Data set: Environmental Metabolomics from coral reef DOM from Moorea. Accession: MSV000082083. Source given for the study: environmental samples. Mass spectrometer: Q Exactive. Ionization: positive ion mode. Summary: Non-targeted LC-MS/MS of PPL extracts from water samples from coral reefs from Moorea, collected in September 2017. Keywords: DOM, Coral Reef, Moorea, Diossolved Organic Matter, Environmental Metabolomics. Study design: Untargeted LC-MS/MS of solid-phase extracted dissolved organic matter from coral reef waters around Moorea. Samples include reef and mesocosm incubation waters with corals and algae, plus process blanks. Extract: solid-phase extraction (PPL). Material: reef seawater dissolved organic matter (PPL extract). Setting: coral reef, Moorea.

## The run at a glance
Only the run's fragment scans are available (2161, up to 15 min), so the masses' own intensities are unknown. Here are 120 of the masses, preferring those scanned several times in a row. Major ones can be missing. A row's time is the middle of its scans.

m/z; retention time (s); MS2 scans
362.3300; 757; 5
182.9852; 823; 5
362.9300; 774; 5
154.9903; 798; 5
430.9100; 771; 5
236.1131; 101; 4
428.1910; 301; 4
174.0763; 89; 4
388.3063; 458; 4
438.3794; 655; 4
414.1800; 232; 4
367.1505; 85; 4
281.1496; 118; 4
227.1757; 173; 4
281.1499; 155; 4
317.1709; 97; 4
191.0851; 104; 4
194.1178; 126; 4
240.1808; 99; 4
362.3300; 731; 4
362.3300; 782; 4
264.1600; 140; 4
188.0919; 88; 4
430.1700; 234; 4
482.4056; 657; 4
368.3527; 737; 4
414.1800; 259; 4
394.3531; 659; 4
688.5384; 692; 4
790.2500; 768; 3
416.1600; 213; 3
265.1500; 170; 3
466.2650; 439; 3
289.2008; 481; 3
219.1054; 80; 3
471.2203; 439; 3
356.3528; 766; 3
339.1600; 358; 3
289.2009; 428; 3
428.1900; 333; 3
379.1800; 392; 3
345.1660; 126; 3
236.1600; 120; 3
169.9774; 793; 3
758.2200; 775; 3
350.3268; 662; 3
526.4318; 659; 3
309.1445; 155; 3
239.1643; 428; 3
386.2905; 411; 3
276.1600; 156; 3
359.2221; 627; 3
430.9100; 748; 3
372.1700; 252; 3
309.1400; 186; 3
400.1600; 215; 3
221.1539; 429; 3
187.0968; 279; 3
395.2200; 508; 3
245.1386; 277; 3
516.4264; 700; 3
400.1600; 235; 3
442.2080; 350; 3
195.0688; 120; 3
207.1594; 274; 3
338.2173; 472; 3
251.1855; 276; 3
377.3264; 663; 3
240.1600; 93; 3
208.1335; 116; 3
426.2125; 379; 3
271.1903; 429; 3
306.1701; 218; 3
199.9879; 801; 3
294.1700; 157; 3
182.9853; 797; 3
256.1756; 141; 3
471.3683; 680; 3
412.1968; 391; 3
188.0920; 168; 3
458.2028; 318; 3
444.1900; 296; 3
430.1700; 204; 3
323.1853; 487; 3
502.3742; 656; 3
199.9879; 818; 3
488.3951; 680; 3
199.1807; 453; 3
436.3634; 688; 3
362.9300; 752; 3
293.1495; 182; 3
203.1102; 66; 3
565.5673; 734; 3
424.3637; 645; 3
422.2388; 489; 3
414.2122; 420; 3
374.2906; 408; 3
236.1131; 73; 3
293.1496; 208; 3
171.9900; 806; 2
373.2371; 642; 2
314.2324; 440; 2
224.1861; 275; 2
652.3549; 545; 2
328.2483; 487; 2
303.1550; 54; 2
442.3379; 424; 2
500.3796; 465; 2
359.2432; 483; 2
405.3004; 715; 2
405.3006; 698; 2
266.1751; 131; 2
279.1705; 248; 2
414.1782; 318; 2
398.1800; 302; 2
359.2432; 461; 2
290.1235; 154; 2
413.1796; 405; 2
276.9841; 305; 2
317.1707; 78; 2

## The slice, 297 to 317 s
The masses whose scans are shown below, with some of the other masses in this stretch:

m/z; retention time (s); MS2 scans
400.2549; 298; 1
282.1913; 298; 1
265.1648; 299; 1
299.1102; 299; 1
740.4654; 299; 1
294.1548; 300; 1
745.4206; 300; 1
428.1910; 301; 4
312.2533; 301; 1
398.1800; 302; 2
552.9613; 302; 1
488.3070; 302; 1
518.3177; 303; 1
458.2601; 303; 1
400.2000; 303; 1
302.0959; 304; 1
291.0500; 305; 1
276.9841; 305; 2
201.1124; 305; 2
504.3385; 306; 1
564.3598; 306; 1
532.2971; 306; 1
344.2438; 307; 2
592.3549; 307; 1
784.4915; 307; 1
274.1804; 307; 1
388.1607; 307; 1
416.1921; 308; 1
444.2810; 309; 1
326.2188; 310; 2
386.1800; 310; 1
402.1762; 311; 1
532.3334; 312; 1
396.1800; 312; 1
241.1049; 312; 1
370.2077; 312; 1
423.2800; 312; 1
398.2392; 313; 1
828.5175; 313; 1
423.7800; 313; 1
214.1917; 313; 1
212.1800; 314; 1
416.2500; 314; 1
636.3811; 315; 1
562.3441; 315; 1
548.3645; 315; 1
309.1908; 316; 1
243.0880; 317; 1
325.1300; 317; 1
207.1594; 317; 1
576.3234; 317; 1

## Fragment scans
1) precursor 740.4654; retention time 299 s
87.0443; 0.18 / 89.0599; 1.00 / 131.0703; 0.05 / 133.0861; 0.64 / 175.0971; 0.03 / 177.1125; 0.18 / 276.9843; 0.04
[M+NH4]+ of C32H66O17, probably HO-PEG16-OH, OCCOCCOCCOCCOCCOCCOCCOCCOCCOCCOCCOCCOCCOCCOCCOCCO. (p = 0.84).
Annotated peaks:
- 177.1125 C8H17O4+ from *CCOCCOCCOCCO
- 133.0861 C6H13O3+ from *CCOCCOCCO
- 131.0703 C6H11O3+
- 89.0599 C4H9O2+ from *CCOCCO
- 87.0443 C4H7O2+
Chance of each structure for C32H66O17 [M+NH4]+:
- HO-PEG16-OH, OCCOCCOCCOCCOCCOCCOCCOCCOCCOCCOCCOCCOCCOCCOCCOCCO (84%)
- something else (16%)

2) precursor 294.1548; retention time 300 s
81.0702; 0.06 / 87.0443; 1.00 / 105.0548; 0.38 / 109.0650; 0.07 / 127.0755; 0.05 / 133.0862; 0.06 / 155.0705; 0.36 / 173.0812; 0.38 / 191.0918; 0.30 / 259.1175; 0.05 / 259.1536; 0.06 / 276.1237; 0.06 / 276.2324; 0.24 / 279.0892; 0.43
Tentatively 3R-[3R-(3R-Hydroxybutyryloxy)-butyryloxy)buteric acid, CC(O)CC(=O)OC(C)CC(=O)OC(C)CC(=O)O or a related isomer (C12H20O7, [M+NH4]+). (p = 0.50).
Annotated peaks:
- 259.1175 C12H19O6+ (H2O + NH3 lost)
- 191.0918 C8H15O5+ (C4H9NO2 lost)
- 173.0812 C8H13O4+ (C4H11NO3 lost)
- 155.0705 C8H11O3+
- 133.0862 C6H13O3+ (C6H11NO4 lost)
- 127.0755 C7H11O2+ (C5H13NO5 lost)
- 109.0650 C7H9O+
- 105.0548 C4H9O3+ (C8H15NO4 lost)
- 87.0443 C4H7O2+
- 81.0702 C6H9+
Chance of each structure for C12H20O7 [M+NH4]+:
- 3R-[3R-(3R-Hydroxybutyryloxy)-butyryloxy)buteric acid, CC(O)CC(=O)OC(C)CC(=O)OC(C)CC(=O)O (35%)
- something else (65%)

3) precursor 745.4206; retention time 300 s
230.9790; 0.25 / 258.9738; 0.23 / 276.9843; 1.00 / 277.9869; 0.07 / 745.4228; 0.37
Elutes with scan 1, and the two masses fit one molecule, C32H66O17, as [M+NH4]+ there and [M+Na]+ here. So this ion is probably C32H66NaO17+.

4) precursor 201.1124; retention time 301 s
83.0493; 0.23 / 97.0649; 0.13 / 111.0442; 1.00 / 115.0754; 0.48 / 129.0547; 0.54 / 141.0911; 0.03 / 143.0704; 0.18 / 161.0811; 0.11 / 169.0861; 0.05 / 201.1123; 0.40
Composition C10H17O4+; not identified further. (p = 1.00).
Annotated peaks:
- 201.1123 C10H17O4+ precursor
- 169.0861 C9H13O3+ (CH4O lost)
- 161.0811 C7H13O4+ (C3H4 lost)
- 143.0704 C7H11O3+ (C3H6O lost)
- 129.0547 C6H9O3+ (C4H8O lost)
- 115.0754 C6H11O2+ (C4H6O2 lost)
- 111.0442 C6H7O2+ (C4H10O2 lost)
- 97.0649 C6H9O+ (C4H8O3 lost)
- 83.0493 C5H7O+ (C5H10O3 lost)

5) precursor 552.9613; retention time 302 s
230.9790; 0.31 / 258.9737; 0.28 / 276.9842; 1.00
Likely inorganic or metal-containing ion. (p = 0.80)

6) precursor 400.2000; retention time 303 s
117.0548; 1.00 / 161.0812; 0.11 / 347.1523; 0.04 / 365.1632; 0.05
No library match. Candidate ion formulas, none certain: C18H31N3O5P+, score 0.26; C19H31ClN3O4+, score 0.20. Small ions: 161.0812 C7H13O4+, 117.0548 C5H9O3+.

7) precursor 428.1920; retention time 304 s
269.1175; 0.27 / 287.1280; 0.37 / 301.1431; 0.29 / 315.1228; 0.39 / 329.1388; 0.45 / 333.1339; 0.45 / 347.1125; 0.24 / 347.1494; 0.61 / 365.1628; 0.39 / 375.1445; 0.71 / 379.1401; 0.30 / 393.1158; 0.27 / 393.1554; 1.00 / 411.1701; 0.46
Likely formula C20H26O9 ([M+NH4]+, ion C20H30NO9+). (p = 0.98).
Annotated peaks:
- 393.1554 C20H25O8+ (H2O + NH3 lost)
- 379.1401 C19H23O8+
- 375.1445 C20H23O7+ (2 H2O + NH3 lost)
- 347.1494 C19H23O6+
- 347.1125 C18H19O7+
- 333.1339 C18H21O6+
- 329.1388 C19H21O5+
- 315.1228 C18H19O5+
- 301.1431 C18H21O4+
- 287.1280 C17H19O4+
- 269.1175 C17H17O3+

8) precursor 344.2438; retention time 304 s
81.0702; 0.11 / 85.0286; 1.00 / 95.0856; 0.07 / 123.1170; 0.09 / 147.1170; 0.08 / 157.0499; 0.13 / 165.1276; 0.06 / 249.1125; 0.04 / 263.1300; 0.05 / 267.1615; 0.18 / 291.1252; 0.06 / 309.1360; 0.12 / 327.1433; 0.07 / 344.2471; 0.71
Level 3: CAR 11:1;O | C18H33NO5 | [M+H]+. Only the carbons, unsaturation and extra oxygens of the chain are known.
Annotated peaks:
- 344.2471 C18H34NO5+ precursor
- 165.1276 C11H17O+ (C7H17NO4 lost)
- 157.0499 C7H9O4+ (C11H25NO lost)
- 147.1170 C11H15+
- 123.1170 C9H15+
- 95.0856 C7H11+
- 85.0286 C4H5O2+
- 81.0702 C6H9+

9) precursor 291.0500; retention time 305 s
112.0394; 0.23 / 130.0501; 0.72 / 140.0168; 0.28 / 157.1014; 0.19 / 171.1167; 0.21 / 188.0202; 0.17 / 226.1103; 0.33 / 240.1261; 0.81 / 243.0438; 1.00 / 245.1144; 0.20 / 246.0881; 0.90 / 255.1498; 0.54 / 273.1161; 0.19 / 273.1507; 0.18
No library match. No confident formula. Small ions: 130.0501 C5H8NO3+, 112.0394 C5H6NO2+.

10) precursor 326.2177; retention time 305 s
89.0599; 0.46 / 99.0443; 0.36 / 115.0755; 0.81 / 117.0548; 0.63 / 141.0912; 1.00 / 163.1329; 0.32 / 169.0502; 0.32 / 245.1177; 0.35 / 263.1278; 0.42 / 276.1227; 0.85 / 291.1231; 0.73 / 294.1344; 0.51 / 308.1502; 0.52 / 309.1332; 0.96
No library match. No confident formula. Small ions: 163.1329 C8H19O3+, 117.0548 C5H9O3+, 115.0755 C6H11O2+, 99.0443 C5H7O2+, 89.0599 C4H9O2+.

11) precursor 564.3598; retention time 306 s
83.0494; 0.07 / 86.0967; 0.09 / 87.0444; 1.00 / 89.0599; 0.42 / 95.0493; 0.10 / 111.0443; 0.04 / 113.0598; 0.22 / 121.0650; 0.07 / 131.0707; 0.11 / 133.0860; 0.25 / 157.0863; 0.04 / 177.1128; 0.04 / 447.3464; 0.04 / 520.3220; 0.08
[M+NH4]+ of C24H50O13, probably dodecaethylene glycol, OCCOCCOCCOCCOCCOCCOCCOCCOCCOCCOCCOCCO. (p = 0.82). Class: Organooxygen compounds.
Annotated peaks:
- 133.0860 C6H13O3+ from *CCOCCOCCO
- 131.0707 C6H11O3+
- 121.0650 C8H9O+
- 113.0598 C6H9O2+
- 95.0493 C6H7O+
- 89.0599 C4H9O2+ from *CCOCCO
- 87.0444 C4H7O2+
- 83.0494 C5H7O+
Chance of each structure for C24H50O13 [M+NH4]+:
- dodecaethylene glycol, OCCOCCOCCOCCOCCOCCOCCOCCOCCOCCOCCOCCO (82%)
- something else (18%)

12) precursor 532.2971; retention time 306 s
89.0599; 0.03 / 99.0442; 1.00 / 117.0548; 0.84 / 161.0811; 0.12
Tentatively O=C(O)CCOCCOCCOCCOCCOCCOCCOCCOCCOCCC(=O)O or a related isomer (C22H42O13, [M+NH4]+). (p = 0.51).
Annotated peaks:
- 161.0811 C7H13O4+
- 117.0548 C5H9O3+
- 99.0442 C5H7O2+
Chance of each structure for C22H42O13 [M+NH4]+:
- O=C(O)CCOCCOCCOCCOCCOCCOCCOCCOCCOCCC(=O)O (38%)
- O=C(CCOCCC(=O)OCCOCCOCCOCCO)OCCOCCOCCOCCO (in silico) (5%)
- something else (57%)

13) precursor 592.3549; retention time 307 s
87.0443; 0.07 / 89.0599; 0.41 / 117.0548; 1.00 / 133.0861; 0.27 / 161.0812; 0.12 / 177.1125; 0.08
[M+NH4]+ of C25H50O14, probably COC(=O)COCCOCCOCCOCCOCCOCCOCCOCCOCCOCCOCCO. (p = 0.74). Class: Carboxylic acids and derivatives.
Annotated peaks:
- 177.1125 C8H17O4+ from *CCOCCOCCOCCO
- 161.0812 C7H13O4+
- 133.0861 C6H13O3+ from *CCOCCOCCO
- 117.0548 C5H9O3+
- 89.0599 C4H9O2+ from *CCOCCO
- 87.0443 C4H7O2+
Chance of each structure for C25H50O14 [M+NH4]+:
- COC(=O)COCCOCCOCCOCCOCCOCCOCCOCCOCCOCCOCCO (74%)
- something else (26%)

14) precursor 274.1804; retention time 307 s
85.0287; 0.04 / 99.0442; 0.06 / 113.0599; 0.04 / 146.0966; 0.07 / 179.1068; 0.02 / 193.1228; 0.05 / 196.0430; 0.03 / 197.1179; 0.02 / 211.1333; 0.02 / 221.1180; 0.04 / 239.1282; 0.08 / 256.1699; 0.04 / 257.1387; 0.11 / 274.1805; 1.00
Likely formula C17H23NO2 ([M+H]+, ion C17H24NO2+). (p = 0.84).
Annotated peaks:
- 274.1805 C17H24NO2+ precursor
- 256.1699 C17H22NO+ (H2O lost)
- 193.1228 C12H17O2+ (C5H7N lost)
- 179.1068 C11H15O2+ (C6H9N lost)
- 146.0966 C10H12N+ (C7H12O2 lost)
- 113.0599 C6H9O2+ (C11H15N lost)
- 99.0442 C5H7O2+ (C12H17N lost)
- 85.0287 C4H5O2+ (C13H19N lost)

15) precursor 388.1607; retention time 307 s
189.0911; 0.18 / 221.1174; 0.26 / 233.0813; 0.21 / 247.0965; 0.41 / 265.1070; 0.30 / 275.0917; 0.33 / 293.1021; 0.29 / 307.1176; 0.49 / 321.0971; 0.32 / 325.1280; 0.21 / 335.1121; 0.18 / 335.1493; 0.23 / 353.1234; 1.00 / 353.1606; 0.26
Likely formula C17H22O9 ([M+NH4]+, ion C17H26NO9+). (p = 0.97).
Annotated peaks:
- 353.1234 C17H21O8+ (H2O + NH3 lost)
- 335.1121 C17H19O7+ (2 H2O + NH3 lost)
- 325.1280 C16H21O7+ (CH5NO2 lost)
- 321.0971 C16H17O7+
- 307.1176 C16H19O6+
- 293.1021 C15H17O6+
- 275.0917 C15H15O5+
- 265.1070 C14H17O5+ (C3H9NO4 lost)
- 247.0965 C14H15O4+
- 221.1174 C13H17O3+ (C4H9NO6 lost)
- 189.0911 C12H13O2+ (C5H13NO7 lost)

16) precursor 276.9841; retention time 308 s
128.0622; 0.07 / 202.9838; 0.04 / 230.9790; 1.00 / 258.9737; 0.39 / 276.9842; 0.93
Likely inorganic or metal-containing ion. (p = 0.80)

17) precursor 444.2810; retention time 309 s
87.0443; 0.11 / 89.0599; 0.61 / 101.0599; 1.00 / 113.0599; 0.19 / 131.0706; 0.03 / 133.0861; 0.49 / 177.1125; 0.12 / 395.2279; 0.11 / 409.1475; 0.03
Likely formula C19H38O10 ([M+NH4]+, ion C19H42NO10+). (p = 0.99).
Annotated peaks:
- 395.2279 C18H35O9+
- 177.1125 C8H17O4+
- 133.0861 C6H13O3+
- 113.0599 C6H9O2+
- 101.0599 C5H9O2+
- 89.0599 C4H9O2+
- 87.0443 C4H7O2+
Chance of each structure for C19H38O10 [M+NH4]+:
- COC(=O)CCCOCCOCCOCCOCCOCCOCCOCCO (in silico) (7%)
- CCOC(=O)CCOCCOCCOCCOCCOCCOCCOCCO (6%)
- something else (87%)

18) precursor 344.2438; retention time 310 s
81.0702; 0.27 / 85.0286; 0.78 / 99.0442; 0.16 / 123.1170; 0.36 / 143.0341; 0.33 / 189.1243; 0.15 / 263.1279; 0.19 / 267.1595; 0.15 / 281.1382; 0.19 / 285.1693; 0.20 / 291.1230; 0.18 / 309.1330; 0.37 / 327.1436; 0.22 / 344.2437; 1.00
Best ion formula, uncertain: C18H34NO5+. (p = 0.88).
Annotated peaks:
- 344.2437 C18H34NO5+ precursor
- 285.1693 C15H25O5+ (C3H9N lost)
- 267.1595 C15H23O4+
- 143.0341 C6H7O4+
- 123.1170 C9H15+
- 99.0442 C5H7O2+
- 85.0286 C4H5O2+
- 81.0702 C6H9+

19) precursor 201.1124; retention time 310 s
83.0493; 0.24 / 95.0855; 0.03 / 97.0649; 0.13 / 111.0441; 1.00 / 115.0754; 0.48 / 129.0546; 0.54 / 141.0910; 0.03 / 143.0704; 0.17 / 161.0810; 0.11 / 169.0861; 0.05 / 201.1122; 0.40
Composition C10H17O4+; not identified further. (p = 1.00).
Annotated peaks:
- 201.1122 C10H17O4+ precursor
- 169.0861 C9H13O3+ (CH4O lost)
- 161.0810 C7H13O4+ (C3H4 lost)
- 143.0704 C7H11O3+ (C3H6O lost)
- 129.0546 C6H9O3+ (C4H8O lost)
- 115.0754 C6H11O2+ (C4H6O2 lost)
- 111.0441 C6H7O2+ (C4H10O2 lost)
- 97.0649 C6H9O+ (C4H8O3 lost)
- 83.0493 C5H7O+ (C5H10O3 lost)

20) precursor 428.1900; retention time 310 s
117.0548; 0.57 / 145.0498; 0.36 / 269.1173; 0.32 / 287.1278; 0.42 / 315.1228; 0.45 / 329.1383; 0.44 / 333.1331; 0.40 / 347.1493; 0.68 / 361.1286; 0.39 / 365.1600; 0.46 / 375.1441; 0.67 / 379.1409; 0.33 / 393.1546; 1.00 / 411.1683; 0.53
Likely formula C20H26O9 ([M+NH4]+, ion C20H30NO9+). (p = 0.98).
Annotated peaks:
- 393.1546 C20H25O8+ (H2O + NH3 lost)
- 375.1441 C20H23O7+ (2 H2O + NH3 lost)
- 365.1600 C19H25O7+ (CH5NO2 lost)
- 361.1286 C19H21O7+
- 347.1493 C19H23O6+
- 333.1331 C18H21O6+
- 329.1383 C19H21O5+
- 315.1228 C18H19O5+
- 287.1278 C17H19O4+
- 269.1173 C17H17O3+
- 145.0498 C6H9O4+
- 117.0548 C5H9O3+

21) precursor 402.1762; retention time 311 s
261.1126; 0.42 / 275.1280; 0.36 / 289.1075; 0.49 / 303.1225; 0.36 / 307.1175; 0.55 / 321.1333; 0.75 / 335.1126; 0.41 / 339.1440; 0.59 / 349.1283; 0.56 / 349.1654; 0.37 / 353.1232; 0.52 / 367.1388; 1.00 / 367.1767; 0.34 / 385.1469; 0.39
Likely formula C18H24O9 ([M+NH4]+, ion C18H28NO9+). (p = 0.99).
Annotated peaks:
- 367.1388 C18H23O8+ (H2O + NH3 lost)
- 353.1232 C17H21O8+
- 349.1283 C18H21O7+ (2 H2O + NH3 lost)
- 339.1440 C17H23O7+ (CH5NO2 lost)
- 335.1126 C17H19O7+
- 321.1333 C17H21O6+
- 307.1175 C16H19O6+
- 303.1225 C17H19O5+
- 289.1075 C16H17O5+
- 275.1280 C16H19O4+
- 261.1126 C15H17O4+

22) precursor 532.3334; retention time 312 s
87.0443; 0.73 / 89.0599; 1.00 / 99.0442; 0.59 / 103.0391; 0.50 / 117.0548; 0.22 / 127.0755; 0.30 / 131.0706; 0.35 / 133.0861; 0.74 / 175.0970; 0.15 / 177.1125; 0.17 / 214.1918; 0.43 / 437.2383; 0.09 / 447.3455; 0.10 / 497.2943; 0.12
Likely formula C23H46O12 ([M+NH4]+, ion C23H50NO12+). (p = 0.94).
Annotated peaks:
- 437.2383 C20H37O10+
- 177.1125 C8H17O4+
- 175.0970 C8H15O4+
- 133.0861 C6H13O3+
- 131.0706 C6H11O3+
- 127.0755 C7H11O2+
- 117.0548 C5H9O3+
- 103.0391 C4H7O3+
- 99.0442 C5H7O2+
- 89.0599 C4H9O2+
- 87.0443 C4H7O2+

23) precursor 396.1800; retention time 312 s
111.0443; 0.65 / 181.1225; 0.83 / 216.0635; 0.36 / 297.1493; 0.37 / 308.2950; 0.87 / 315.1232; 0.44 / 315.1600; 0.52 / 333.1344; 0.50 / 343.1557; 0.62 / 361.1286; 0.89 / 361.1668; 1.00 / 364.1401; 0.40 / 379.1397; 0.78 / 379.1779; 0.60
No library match. No confident formula. Small ions: 111.0443 C6H7O2+.

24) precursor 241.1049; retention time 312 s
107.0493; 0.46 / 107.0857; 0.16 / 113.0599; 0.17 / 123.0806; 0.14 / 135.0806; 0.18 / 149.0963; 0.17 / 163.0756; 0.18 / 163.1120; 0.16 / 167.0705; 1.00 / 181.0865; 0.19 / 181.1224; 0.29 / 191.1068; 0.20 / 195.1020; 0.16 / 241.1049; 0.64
Likely formula C10H18O5 ([M+Na]+, ion C10H18NaO5+). (p = 0.87).
Annotated peaks:
- 241.1049 C10H18NaO5+ precursor
- 181.0865 C10H13O3+
- 167.0705 C9H11O3+
- 163.0756 C10H11O2+
- 149.0963 C10H13O+
- 135.0806 C9H11O+
- 123.0806 C8H11O+
- 113.0599 C6H9O2+ (C4H9NaO3 lost)
- 107.0857 C8H11+
- 107.0493 C7H7O+

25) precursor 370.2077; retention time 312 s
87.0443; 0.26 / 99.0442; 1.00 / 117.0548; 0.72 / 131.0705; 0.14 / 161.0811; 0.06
Tentatively COC(=O)CCOCCOCCOCCOCCOCCC(=O)O or a related isomer (C15H28O9, [M+NH4]+). (p = 0.51). Class: Carboxylic acids and derivatives.
Annotated peaks:
- 161.0811 C7H13O4+
- 131.0705 C6H11O3+
- 117.0548 C5H9O3+
- 99.0442 C5H7O2+
- 87.0443 C4H7O2+
Chance of each structure for C15H28O9 [M+NH4]+:
- COC(=O)CCOCCOCCOCCOCCOCCC(=O)O (36%)
- COC(=O)CCOCCOCCOCCOCCOCC(=O)OC (16%)
- something else (48%)

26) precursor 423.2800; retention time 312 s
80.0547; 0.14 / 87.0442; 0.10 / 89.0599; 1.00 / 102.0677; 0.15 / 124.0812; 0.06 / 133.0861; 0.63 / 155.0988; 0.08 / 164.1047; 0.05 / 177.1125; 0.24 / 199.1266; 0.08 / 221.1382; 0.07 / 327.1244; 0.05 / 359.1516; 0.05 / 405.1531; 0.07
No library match. No confident formula. Small ions: 133.0861 C6H13O3+, 89.0599 C4H9O2+, 87.0442 C4H7O2+.

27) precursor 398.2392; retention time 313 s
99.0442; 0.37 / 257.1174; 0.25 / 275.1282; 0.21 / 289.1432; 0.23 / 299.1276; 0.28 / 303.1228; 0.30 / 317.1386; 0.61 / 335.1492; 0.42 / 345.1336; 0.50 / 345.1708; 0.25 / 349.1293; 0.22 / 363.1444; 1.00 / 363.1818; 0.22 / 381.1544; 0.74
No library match. No confident formula. Small ions: 99.0442 C5H7O2+.

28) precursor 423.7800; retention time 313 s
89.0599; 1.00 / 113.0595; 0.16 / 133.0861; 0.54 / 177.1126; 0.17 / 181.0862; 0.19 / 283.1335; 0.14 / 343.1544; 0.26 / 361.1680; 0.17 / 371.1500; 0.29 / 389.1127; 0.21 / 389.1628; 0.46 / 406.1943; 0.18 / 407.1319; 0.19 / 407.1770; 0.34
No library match. No confident formula. Small ions: 133.0861 C6H13O3+, 113.0595 C6H9O2+, 89.0599 C4H9O2+.

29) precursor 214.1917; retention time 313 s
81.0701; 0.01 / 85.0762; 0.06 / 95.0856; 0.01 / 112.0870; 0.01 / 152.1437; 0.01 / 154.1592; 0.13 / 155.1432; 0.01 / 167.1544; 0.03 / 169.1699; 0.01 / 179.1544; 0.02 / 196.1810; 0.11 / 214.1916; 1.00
Composition C11H24N3O+; not identified further. (p = 0.98).
Annotated peaks:
- 214.1916 C11H24N3O+ precursor
- 196.1810 C11H22N3+ (H2O lost)
- 179.1544 C11H19N2+ (H2O + NH3 lost)
- 169.1699 C10H21N2+ (CH3NO lost)
- 167.1544 C10H19N2+ (CH5NO lost)
- 155.1432 C10H19O+ (CH5N3 lost)
- 154.1592 C10H20N+ (CH4N2O lost)
- 152.1437 C10H18N+ (CH6N2O lost)
- 112.0870 C5H10N3+ (C6H14O lost)
- 95.0856 C7H11+ (C4H13N3O lost)
- 85.0762 C4H9N2+ (C7H15NO lost)
- 81.0701 C6H9+ (C5H15N3O lost)

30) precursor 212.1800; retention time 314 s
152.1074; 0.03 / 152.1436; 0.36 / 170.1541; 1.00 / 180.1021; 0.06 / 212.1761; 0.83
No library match. No confident formula.

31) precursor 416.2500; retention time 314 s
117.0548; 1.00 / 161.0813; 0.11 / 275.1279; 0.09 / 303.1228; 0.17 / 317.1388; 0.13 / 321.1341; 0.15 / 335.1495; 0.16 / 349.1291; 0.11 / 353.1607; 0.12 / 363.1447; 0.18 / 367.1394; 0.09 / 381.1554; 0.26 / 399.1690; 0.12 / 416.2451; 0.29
Tentatively COC(=O)COCCOCCOCCOCCOCCOCCOCCO or a related isomer (C17H34O10, [M+NH4]+).

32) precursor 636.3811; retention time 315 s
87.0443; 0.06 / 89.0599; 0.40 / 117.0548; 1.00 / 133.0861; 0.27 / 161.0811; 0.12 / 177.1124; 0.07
[M+NH4]+ of C27H54O15, probably COC(=O)COCCOCCOCCOCCOCCOCCOCCOCCOCCOCCOCCOCCO. (p = 0.74). Class: Carboxylic acids and derivatives.
Annotated peaks:
- 177.1124 C8H17O4+ from *CCOCCOCCOCCO
- 161.0811 C7H13O4+
- 133.0861 C6H13O3+ from *CCOCCOCCO
- 117.0548 C5H9O3+
- 89.0599 C4H9O2+ from *CCOCCO
- 87.0443 C4H7O2+
Chance of each structure for C27H54O15 [M+NH4]+:
- COC(=O)COCCOCCOCCOCCOCCOCCOCCOCCOCCOCCOCCOCCO (74%)
- O=C(O)CCOCCOCCOCCOCCOCCOCCOCCOCCOCCOCCOCCOCCO (6%)
- something else (20%)

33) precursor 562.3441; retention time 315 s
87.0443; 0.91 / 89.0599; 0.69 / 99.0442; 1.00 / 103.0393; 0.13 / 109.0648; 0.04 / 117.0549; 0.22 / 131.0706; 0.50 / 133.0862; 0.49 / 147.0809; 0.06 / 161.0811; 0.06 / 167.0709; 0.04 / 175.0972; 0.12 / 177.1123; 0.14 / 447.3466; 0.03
Likely formula C24H48O13 ([M+NH4]+, ion C24H52NO13+). (p = 0.98).
Annotated peaks:
- 177.1123 C8H17O4+
- 175.0972 C8H15O4+
- 161.0811 C7H13O4+
- 147.0809 C10H11O+
- 133.0862 C6H13O3+
- 131.0706 C6H11O3+
- 117.0549 C5H9O3+
- 103.0393 C4H7O3+
- 99.0442 C5H7O2+
- 89.0599 C4H9O2+
- 87.0443 C4H7O2+
Chance of each structure for C24H48O13 [M+NH4]+:
- COC(=O)CCOCCOCCOCCOCCOCCOCCOCCOCCOCCOCCO (47%)
- something else (53%)

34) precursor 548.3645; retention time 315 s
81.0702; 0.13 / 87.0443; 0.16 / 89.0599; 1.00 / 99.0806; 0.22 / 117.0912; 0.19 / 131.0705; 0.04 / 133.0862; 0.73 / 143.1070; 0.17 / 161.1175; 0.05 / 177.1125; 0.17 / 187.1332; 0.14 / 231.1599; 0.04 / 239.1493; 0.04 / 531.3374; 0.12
Likely formula C24H50O12 ([M+NH4]+, ion C24H54NO12+). (p = 0.99). Class: Organooxygen compounds.
Annotated peaks:
- 531.3374 C24H51O12+ (NH3 lost)
- 231.1599 C12H23O4+
- 187.1332 C10H19O3+
- 177.1125 C8H17O4+
- 161.1175 C8H17O3+
- 143.1070 C8H15O2+
- 133.0862 C6H13O3+
- 117.0912 C6H13O2+
- 99.0806 C6H11O+
- 89.0599 C4H9O2+
- 87.0443 C4H7O2+
- 81.0702 C6H9+

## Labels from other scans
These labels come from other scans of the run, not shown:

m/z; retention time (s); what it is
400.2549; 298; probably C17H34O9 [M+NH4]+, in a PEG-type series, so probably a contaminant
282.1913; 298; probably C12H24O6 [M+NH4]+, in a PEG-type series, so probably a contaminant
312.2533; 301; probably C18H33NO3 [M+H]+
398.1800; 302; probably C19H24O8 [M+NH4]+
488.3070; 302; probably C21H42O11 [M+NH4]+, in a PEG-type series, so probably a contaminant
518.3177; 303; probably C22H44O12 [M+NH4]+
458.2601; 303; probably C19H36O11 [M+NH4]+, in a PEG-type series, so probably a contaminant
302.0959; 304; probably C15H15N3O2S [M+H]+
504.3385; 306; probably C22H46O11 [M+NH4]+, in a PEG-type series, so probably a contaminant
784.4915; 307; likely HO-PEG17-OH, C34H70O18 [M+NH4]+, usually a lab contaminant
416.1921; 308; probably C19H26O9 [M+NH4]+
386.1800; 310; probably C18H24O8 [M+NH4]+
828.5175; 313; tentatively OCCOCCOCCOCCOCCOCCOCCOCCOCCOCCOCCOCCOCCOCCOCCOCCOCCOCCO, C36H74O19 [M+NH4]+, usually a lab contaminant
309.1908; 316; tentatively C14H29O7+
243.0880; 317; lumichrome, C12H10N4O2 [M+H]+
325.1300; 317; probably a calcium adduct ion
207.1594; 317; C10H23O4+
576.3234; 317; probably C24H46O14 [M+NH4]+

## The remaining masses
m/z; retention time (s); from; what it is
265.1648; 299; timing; probably [M+H]+ of the molecule that gives 282.1913 (C12H24O6), in a PEG-type series, so probably a contaminant
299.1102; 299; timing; probably [M+Na]+ of the molecule that gives 294.1548 (C12H20O7)
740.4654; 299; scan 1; likely HO-PEG16-OH, C32H66O17 [M+NH4]+, usually a lab contaminant
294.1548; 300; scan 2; tentatively 3R-[3R-(3R-Hydroxybutyryloxy)-butyryloxy)buteric acid or an isomer, C12H20O7 [M+NH4]+
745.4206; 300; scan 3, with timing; probably [M+Na]+ of the molecule that gives 740.4654 (likely HO-PEG16-OH), usually a lab contaminant
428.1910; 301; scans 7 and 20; probably C20H26O9 [M+NH4]+
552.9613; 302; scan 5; probably an inorganic or metal-containing ion
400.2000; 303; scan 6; unknown
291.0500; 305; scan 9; unknown
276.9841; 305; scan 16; probably an inorganic or metal-containing ion
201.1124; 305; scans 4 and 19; C10H17O4+
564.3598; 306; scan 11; likely dodecaethylene glycol, C24H50O13 [M+NH4]+, usually a lab contaminant
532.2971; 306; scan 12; tentatively O=C(O)CCOCCOCCOCCOCCOCCOCCOCCOCCOCCC(=O)O or an isomer, C22H42O13 [M+NH4]+, usually a lab contaminant
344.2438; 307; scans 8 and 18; CAR 11:1;O, C18H33NO5 [M+H]+
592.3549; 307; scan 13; likely COC(=O)COCCOCCOCCOCCOCCOCCOCCOCCOCCOCCOCCO, C25H50O14 [M+NH4]+, usually a lab contaminant
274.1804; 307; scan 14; probably C17H23NO2 [M+H]+
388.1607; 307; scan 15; probably C17H22O9 [M+NH4]+
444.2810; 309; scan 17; probably C19H38O10 [M+NH4]+, in a PEG-type series, so probably a contaminant
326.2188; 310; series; likely a PEG-type polymer or detergent, in a series 44.026 Da apart in neutral mass
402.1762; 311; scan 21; probably C18H24O9 [M+NH4]+
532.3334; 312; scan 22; probably C23H46O12 [M+NH4]+, in a PEG-type series, so probably a contaminant
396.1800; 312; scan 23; unknown
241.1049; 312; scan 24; probably C10H18O5 [M+Na]+
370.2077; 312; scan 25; tentatively COC(=O)CCOCCOCCOCCOCCOCCC(=O)O or an isomer, C15H28O9 [M+NH4]+, usually a lab contaminant
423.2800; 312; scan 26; unknown
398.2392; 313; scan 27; unknown
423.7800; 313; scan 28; unknown
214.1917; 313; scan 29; C11H24N3O+
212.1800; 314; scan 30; unknown
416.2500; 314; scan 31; tentatively COC(=O)COCCOCCOCCOCCOCCOCCOCCO or an isomer, C17H34O10 [M+NH4]+, usually a lab contaminant
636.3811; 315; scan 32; likely COC(=O)COCCOCCOCCOCCOCCOCCOCCOCCOCCOCCOCCOCCO, C27H54O15 [M+NH4]+, usually a lab contaminant
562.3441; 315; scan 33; probably C24H48O13 [M+NH4]+
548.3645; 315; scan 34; probably C24H50O12 [M+NH4]+, in a PEG-type series, so probably a contaminant

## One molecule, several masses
- At 298 s, 2 masses probably come from one molecule, C12H24O6, in a PEG-type series, so probably a contaminant: 282.1913 [M+NH4]+ and 265.1648 [M+H]+.
- At 299 s, 2 masses probably come from one molecule, likely HO-PEG16-OH (C32H66O17), usually a lab contaminant: 740.4654 [M+NH4]+ and 745.4206 [M+Na]+.
- At 300 s, 2 masses probably come from one molecule, tentatively 3R-[3R-(3R-Hydroxybutyryloxy)-butyryloxy)buteric acid or an isomer (C12H20O7): 294.1548 [M+NH4]+ and 299.1102 [M+Na]+.